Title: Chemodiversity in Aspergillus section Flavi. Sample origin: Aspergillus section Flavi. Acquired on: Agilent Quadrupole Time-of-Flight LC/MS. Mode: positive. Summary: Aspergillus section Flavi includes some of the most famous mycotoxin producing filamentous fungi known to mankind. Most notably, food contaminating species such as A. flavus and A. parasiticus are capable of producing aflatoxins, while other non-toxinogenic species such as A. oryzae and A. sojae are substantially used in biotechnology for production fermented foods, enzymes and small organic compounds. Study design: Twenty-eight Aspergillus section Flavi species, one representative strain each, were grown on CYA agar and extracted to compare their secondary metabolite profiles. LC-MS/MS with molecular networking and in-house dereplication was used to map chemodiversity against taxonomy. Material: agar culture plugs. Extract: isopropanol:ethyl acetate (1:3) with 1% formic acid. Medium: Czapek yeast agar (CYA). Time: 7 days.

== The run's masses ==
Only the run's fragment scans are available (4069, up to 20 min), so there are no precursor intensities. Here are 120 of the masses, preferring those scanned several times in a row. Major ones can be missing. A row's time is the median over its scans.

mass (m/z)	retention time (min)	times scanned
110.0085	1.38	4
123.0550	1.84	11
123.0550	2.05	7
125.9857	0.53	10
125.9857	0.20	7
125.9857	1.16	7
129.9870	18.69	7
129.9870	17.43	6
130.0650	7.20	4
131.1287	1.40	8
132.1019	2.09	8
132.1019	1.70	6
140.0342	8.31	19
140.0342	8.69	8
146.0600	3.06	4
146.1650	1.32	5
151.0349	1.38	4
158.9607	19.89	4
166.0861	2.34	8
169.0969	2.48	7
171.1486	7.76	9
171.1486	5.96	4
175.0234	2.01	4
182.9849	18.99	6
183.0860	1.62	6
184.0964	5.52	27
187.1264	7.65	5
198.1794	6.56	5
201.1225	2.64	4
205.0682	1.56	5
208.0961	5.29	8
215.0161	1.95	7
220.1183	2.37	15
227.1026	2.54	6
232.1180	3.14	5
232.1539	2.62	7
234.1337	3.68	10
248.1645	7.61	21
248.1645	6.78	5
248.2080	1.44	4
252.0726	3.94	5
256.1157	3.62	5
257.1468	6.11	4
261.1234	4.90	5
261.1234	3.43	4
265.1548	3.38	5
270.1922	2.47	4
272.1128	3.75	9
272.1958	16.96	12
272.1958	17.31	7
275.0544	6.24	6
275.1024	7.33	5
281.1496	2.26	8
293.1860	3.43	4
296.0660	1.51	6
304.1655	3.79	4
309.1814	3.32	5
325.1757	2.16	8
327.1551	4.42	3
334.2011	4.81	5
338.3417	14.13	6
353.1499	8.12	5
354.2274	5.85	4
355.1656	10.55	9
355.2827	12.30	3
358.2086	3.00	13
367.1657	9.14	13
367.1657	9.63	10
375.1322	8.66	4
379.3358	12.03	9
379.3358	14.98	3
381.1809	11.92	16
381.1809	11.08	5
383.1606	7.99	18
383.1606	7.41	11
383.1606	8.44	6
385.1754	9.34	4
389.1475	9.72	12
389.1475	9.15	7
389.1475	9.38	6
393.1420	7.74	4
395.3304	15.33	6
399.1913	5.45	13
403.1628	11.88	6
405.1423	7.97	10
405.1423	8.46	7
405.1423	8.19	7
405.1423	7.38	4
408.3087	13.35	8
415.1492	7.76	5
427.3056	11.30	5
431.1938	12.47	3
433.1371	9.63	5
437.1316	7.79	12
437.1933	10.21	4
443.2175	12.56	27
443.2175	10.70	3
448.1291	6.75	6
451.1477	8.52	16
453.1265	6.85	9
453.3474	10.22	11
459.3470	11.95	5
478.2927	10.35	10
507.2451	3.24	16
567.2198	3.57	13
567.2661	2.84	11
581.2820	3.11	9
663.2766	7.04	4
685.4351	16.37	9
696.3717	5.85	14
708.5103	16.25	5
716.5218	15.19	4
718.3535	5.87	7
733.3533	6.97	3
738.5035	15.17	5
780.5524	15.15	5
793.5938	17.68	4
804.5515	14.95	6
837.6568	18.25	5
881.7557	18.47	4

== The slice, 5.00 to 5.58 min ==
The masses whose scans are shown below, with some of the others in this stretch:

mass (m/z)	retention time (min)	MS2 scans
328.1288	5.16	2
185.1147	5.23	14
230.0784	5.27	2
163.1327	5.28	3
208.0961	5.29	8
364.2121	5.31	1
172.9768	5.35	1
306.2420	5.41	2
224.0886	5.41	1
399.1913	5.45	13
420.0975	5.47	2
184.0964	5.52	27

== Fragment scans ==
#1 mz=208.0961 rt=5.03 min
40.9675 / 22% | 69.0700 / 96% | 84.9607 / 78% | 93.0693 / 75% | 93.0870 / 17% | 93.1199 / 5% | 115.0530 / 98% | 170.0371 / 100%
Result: Low-mass fragments fit 93.0693 C7H9+, 69.0700 C5H9+.

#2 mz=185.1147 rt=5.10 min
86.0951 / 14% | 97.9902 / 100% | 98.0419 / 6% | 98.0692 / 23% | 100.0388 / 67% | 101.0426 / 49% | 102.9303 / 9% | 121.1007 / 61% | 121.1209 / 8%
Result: Reads as inorganic or metal-containing ion. A better scan would help confirm this. Confidence 0.78.

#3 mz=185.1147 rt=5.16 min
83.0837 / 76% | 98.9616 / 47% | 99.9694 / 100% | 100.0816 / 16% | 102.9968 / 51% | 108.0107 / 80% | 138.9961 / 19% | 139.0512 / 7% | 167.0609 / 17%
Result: Reads as inorganic or metal-containing ion. A better scan would help confirm this. Confidence 0.78.

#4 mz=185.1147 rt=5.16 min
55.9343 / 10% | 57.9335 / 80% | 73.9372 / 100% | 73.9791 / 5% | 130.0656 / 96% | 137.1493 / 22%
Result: Reads as inorganic or metal-containing ion. A better scan would help confirm this. Confidence 0.78.

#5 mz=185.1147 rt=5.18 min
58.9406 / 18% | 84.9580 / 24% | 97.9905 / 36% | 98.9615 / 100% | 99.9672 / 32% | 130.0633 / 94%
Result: Reads as inorganic or metal-containing ion. A better scan would help confirm this. Confidence 0.78.

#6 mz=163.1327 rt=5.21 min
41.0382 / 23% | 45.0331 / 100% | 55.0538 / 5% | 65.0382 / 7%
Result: Ion C8H19O3+, likely [M+H]+ of C8H18O3; structure open. Confidence 0.81.
Structure candidates for C8H18O3 [M+H]+, most likely first: 0.16 CC(O)CCOCCC(C)O; 0.84 other
Assigned peaks: 65.0382 = C5H5+; 55.0538 = C4H7+; 45.0331 = C2H5O+; 41.0382 = C3H5+

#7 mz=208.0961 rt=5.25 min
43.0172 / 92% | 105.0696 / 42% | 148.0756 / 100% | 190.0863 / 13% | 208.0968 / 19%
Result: Ion C11H14NO3+, likely [M+H]+ of C11H13NO3; structure open. Confidence 0.83.
Assigned peaks: 208.0968 = C11H14NO3+ precursor; 190.0863 = C11H12NO2+; 148.0756 = C9H10NO+; 105.0696 = C8H9+; 43.0172 = C2H3O+

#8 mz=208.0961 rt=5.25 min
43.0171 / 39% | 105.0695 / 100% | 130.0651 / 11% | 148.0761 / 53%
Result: Ion C11H14NO3+, likely [M+H]+ of C11H13NO3; structure open. Confidence 0.88.
Structure candidates for C11H13NO3 [M+H]+, most likely first: 0.22 methyl 2-oxo-2-(2-phenylethylamino)acetate, COC(=O)C(=O)NCCc1ccccc1; 0.14 3-oxo-3-(2-phenylethylamino)propanoic acid, O=C(O)CC(=O)NCCc1ccccc1 (in silico); 0.64 other
Assigned peaks: 148.0761 = C9H10NO+; 130.0651 = C9H8N+; 105.0695 = C8H9+; 43.0171 = C2H3O+

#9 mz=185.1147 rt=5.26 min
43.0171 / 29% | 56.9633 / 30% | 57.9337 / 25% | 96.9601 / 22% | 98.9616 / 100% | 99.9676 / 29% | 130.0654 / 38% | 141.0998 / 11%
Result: Comes out with scan 6, and together they fit one molecule, C8H18O3, as [M+H]+ there and [M+Na]+ here. Going by this scan only: Reads as inorganic or metal-containing ion. A better scan would help confirm this. Confidence 0.78.

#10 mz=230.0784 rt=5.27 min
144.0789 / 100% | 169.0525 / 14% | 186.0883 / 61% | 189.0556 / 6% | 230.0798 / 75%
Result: Elutes with scan 7, and together they fit one molecule, C11H13NO3, as [M+H]+ there and [M+Na]+ here. Without that clue: Neutral losses: CO2 to 186.0883, C3H2O3 to 144.0789.

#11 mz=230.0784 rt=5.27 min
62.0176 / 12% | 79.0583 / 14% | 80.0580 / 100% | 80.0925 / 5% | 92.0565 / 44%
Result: Comes out with scan 7, and together they fit one molecule, C11H13NO3, as [M+H]+ there and [M+Na]+ here. So this ion is probably C11H13NNaO3+.

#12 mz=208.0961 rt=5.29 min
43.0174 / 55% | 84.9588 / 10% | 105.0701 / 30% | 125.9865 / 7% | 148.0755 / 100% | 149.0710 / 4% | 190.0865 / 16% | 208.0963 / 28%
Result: Ion C11H14NO3+, likely [M+H]+ of C11H13NO3; structure open. Confidence 0.83.
Assigned peaks: 208.0963 = C11H14NO3+ precursor; 190.0865 = C11H12NO2+; 148.0755 = C9H10NO+; 105.0701 = C8H9+; 43.0174 = C2H3O+

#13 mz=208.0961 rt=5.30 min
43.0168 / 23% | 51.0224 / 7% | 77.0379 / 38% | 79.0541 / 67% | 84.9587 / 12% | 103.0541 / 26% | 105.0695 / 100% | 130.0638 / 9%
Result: Ion formula C11H14NO3+; adduct and structure open. Confidence 0.99.
Assigned peaks: 130.0638 = C9H8N+; 105.0695 = C8H9+; 103.0541 = C8H7+; 79.0541 = C6H7+; 77.0379 = C6H5+; 51.0224 = C4H3+; 43.0168 = C2H3O+

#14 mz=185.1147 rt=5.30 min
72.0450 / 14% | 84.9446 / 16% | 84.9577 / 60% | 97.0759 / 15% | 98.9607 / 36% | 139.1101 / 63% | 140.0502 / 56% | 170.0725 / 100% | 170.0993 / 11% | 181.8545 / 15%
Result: Appears at about the same time as scan 6, and the two masses fit one molecule, C8H18O3, as [M+H]+ there and [M+Na]+ here. Without that clue: Reads as inorganic or metal-containing ion. A better scan would help confirm this. Confidence 0.78.

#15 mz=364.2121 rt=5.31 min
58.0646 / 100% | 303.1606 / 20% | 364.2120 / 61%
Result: Ion formula probably C20H30NO5+. Confidence 0.66.
Assigned peaks: 364.2120 = C20H30NO5+ precursor; 58.0646 = C3H8N+

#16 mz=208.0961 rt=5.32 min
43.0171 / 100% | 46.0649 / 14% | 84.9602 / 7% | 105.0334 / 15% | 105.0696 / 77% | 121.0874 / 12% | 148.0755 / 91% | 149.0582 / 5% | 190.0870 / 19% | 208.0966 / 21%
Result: Ion C11H14NO3+, likely [M+H]+ of C11H13NO3; structure open. Confidence 0.82.
Assigned peaks: 208.0966 = C11H14NO3+ precursor; 148.0755 = C9H10NO+; 121.0874 = C8H11N+•; 105.0696 = C8H9+; 105.0334 = C7H5O+; 46.0649 = C2H8N+; 43.0171 = C2H3O+

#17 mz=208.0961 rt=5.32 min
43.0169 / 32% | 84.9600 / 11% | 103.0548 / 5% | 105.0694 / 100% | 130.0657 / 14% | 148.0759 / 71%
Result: Ion C11H14NO3+, likely [M+H]+ of C11H13NO3; structure open. A better scan would help confirm this. Confidence 0.78.
Assigned peaks: 148.0759 = C9H10NO+; 105.0694 = C8H9+; 103.0548 = C8H7+; 43.0169 = C2H3O+

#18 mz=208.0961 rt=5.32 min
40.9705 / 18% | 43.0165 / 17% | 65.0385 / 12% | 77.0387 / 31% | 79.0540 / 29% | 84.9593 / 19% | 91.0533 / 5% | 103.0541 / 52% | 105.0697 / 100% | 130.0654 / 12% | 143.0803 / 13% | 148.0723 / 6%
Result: Ion C11H14NO3+, likely [M+H]+ of C11H13NO3; structure open. Confidence 0.96.
Assigned peaks: 130.0654 = C9H8N+; 105.0697 = C8H9+; 103.0541 = C8H7+; 91.0533 = C7H7+; 79.0540 = C6H7+; 77.0387 = C6H5+; 65.0385 = C5H5+

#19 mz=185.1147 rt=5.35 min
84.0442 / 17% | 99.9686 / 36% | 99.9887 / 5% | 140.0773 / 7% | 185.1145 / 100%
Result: Comes out with scan 6, and together they fit one molecule, C8H18O3, as [M+H]+ there and [M+Na]+ here. Without that clue: Reads as inorganic or metal-containing ion. A better scan would help confirm this. Confidence 0.78.

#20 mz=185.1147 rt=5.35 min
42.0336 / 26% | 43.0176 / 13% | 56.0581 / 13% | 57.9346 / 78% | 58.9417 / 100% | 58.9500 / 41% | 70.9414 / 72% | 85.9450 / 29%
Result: Elutes with scan 6, and the two masses fit one molecule, C8H18O3, as [M+H]+ there and [M+Na]+ here. Without that clue: Reads as inorganic or metal-containing ion. A better scan would help confirm this. Confidence 0.78.

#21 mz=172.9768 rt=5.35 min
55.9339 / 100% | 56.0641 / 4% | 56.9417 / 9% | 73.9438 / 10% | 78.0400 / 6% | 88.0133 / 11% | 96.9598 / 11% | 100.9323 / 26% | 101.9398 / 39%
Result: Reads as inorganic or metal-containing ion. Confidence 0.80.

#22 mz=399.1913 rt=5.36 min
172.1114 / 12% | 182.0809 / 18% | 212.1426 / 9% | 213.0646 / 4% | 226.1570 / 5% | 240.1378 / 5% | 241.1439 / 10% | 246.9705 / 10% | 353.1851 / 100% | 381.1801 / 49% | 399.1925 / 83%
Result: Ion C22H27N2O5+, likely [M+H]+ of C22H26N2O5; structure open. Confidence 0.94.
Assigned peaks: 399.1925 = C22H27N2O5+ precursor; 381.1801 = C22H25N2O4+; 353.1851 = C21H25N2O3+; 240.1378 = C16H18NO+; 213.0646 = C12H9N2O2+; 212.1426 = C15H18N+; 182.0809 = C9H12NO3+; 172.1114 = C12H14N+

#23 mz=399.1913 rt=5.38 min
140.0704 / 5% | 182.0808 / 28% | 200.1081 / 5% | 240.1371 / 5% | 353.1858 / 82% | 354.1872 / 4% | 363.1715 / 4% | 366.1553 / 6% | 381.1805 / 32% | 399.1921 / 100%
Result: Ion C22H27N2O5+, likely [M+H]+ of C22H26N2O5; structure open. Confidence 0.97.
Assigned peaks: 399.1921 = C22H27N2O5+ precursor; 381.1805 = C22H25N2O4+; 353.1858 = C21H25N2O3+; 240.1371 = C16H18NO+; 182.0808 = C9H12NO3+; 140.0704 = C7H10NO2+

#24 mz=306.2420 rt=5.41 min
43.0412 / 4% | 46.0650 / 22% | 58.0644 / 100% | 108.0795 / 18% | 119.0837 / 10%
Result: Ion formula probably C19H32NO2+. Confidence 0.83.
Assigned peaks: 108.0795 = C7H10N+; 58.0644 = C3H8N+; 46.0650 = C2H8N+

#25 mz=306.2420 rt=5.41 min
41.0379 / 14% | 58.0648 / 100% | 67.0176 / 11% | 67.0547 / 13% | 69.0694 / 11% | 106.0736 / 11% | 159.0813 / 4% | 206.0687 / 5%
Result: Ion formula C19H32NO2+; adduct and structure open. Confidence 0.96.
Assigned peaks: 69.0694 = C5H9+; 67.0547 = C5H7+; 67.0176 = C4H3O+; 58.0648 = C3H8N+; 41.0379 = C3H5+

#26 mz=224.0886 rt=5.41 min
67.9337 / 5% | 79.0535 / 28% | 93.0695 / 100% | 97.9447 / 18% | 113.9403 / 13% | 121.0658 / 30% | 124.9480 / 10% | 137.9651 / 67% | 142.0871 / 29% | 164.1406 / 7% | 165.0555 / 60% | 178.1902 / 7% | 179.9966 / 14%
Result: Low-mass fragments fit 93.0695 C7H9+, 79.0535 C6H7+.

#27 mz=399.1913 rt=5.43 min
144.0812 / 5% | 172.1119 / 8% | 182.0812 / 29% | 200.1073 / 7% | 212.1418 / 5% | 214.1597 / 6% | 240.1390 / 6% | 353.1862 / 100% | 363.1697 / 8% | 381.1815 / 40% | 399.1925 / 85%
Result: Ion C22H27N2O5+, likely [M+H]+ of C22H26N2O5; structure open. Confidence 0.98.
Assigned peaks: 399.1925 = C22H27N2O5+ precursor; 363.1697 = C22H23N2O3+; 353.1862 = C21H25N2O3+; 212.1418 = C15H18N+; 200.1073 = C13H14NO+; 182.0812 = C9H12NO3+; 172.1119 = C12H14N+; 144.0812 = C10H10N+

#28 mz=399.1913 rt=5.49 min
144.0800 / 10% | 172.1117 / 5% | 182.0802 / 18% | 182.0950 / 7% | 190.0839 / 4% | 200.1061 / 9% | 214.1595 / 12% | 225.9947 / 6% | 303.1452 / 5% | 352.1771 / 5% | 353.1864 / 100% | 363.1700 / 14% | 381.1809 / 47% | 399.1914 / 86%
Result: Ion C22H27N2O5+, likely [M+H]+ of C22H26N2O5; structure open. Confidence 0.95.
Assigned peaks: 399.1914 = C22H27N2O5+ precursor; 381.1809 = C22H25N2O4+; 363.1700 = C22H23N2O3+; 353.1864 = C21H25N2O3+; 200.1061 = C13H14NO+; 182.0950 = C13H12N+; 182.0802 = C9H12NO3+; 172.1117 = C12H14N+; 144.0800 = C10H10N+

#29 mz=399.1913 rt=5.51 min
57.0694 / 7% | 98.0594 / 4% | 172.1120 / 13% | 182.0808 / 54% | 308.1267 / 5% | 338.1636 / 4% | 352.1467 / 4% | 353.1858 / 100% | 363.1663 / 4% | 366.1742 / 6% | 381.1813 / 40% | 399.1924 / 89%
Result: Ion C22H27N2O5+, likely [M+H]+ of C22H26N2O5; structure open. Confidence 0.94.
Assigned peaks: 399.1924 = C22H27N2O5+ precursor; 381.1813 = C22H25N2O4+; 353.1858 = C21H25N2O3+; 308.1267 = C19H18NO3+; 182.0808 = C9H12NO3+; 172.1120 = C12H14N+; 98.0594 = C5H8NO+; 57.0694 = C4H9+

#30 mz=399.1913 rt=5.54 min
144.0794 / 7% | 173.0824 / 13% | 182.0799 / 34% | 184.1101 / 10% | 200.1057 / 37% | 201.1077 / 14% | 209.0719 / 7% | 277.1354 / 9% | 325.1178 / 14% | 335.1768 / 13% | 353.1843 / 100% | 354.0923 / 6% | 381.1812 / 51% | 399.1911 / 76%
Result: Ion C22H27N2O5+, likely [M+H]+ of C22H26N2O5; structure open. Confidence 0.92.
Assigned peaks: 399.1911 = C22H27N2O5+ precursor; 381.1812 = C22H25N2O4+; 353.1843 = C21H25N2O3+; 325.1178 = C18H17N2O4+; 200.1057 = C13H14NO+; 182.0799 = C9H12NO3+; 173.0824 = C11H11NO+•; 144.0794 = C10H10N+

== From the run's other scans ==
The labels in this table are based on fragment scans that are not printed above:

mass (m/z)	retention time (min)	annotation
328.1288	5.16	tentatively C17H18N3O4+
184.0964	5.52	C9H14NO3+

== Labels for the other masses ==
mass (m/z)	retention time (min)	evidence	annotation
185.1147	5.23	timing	probably [M+Na]+ of the molecule that gives 163.1327 (C8H18O3)
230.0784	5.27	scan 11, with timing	probably [M+Na]+ of the molecule that gives 208.0961 (C11H13NO3)
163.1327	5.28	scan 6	probably C8H18O3 [M+H]+
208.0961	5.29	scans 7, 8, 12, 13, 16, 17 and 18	probably C11H13NO3 [M+H]+
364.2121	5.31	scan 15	tentatively C20H30NO5+
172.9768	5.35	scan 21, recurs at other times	probably an inorganic or metal-containing ion (perhaps background, or a peak's tail)
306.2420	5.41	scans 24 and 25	tentatively C19H32NO2+
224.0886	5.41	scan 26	unlabelled
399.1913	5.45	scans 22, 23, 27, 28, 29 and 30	probably C22H26N2O5 [M+H]+
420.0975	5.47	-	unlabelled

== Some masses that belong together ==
- At 5.28 min, 2 masses probably come from one molecule, C8H18O3: 163.1327 [M+H]+ and 185.1147 [M+Na]+.
- At 5.29 min, 2 masses probably come from one molecule, C11H13NO3: 208.0961 [M+H]+ and 230.0784 [M+Na]+.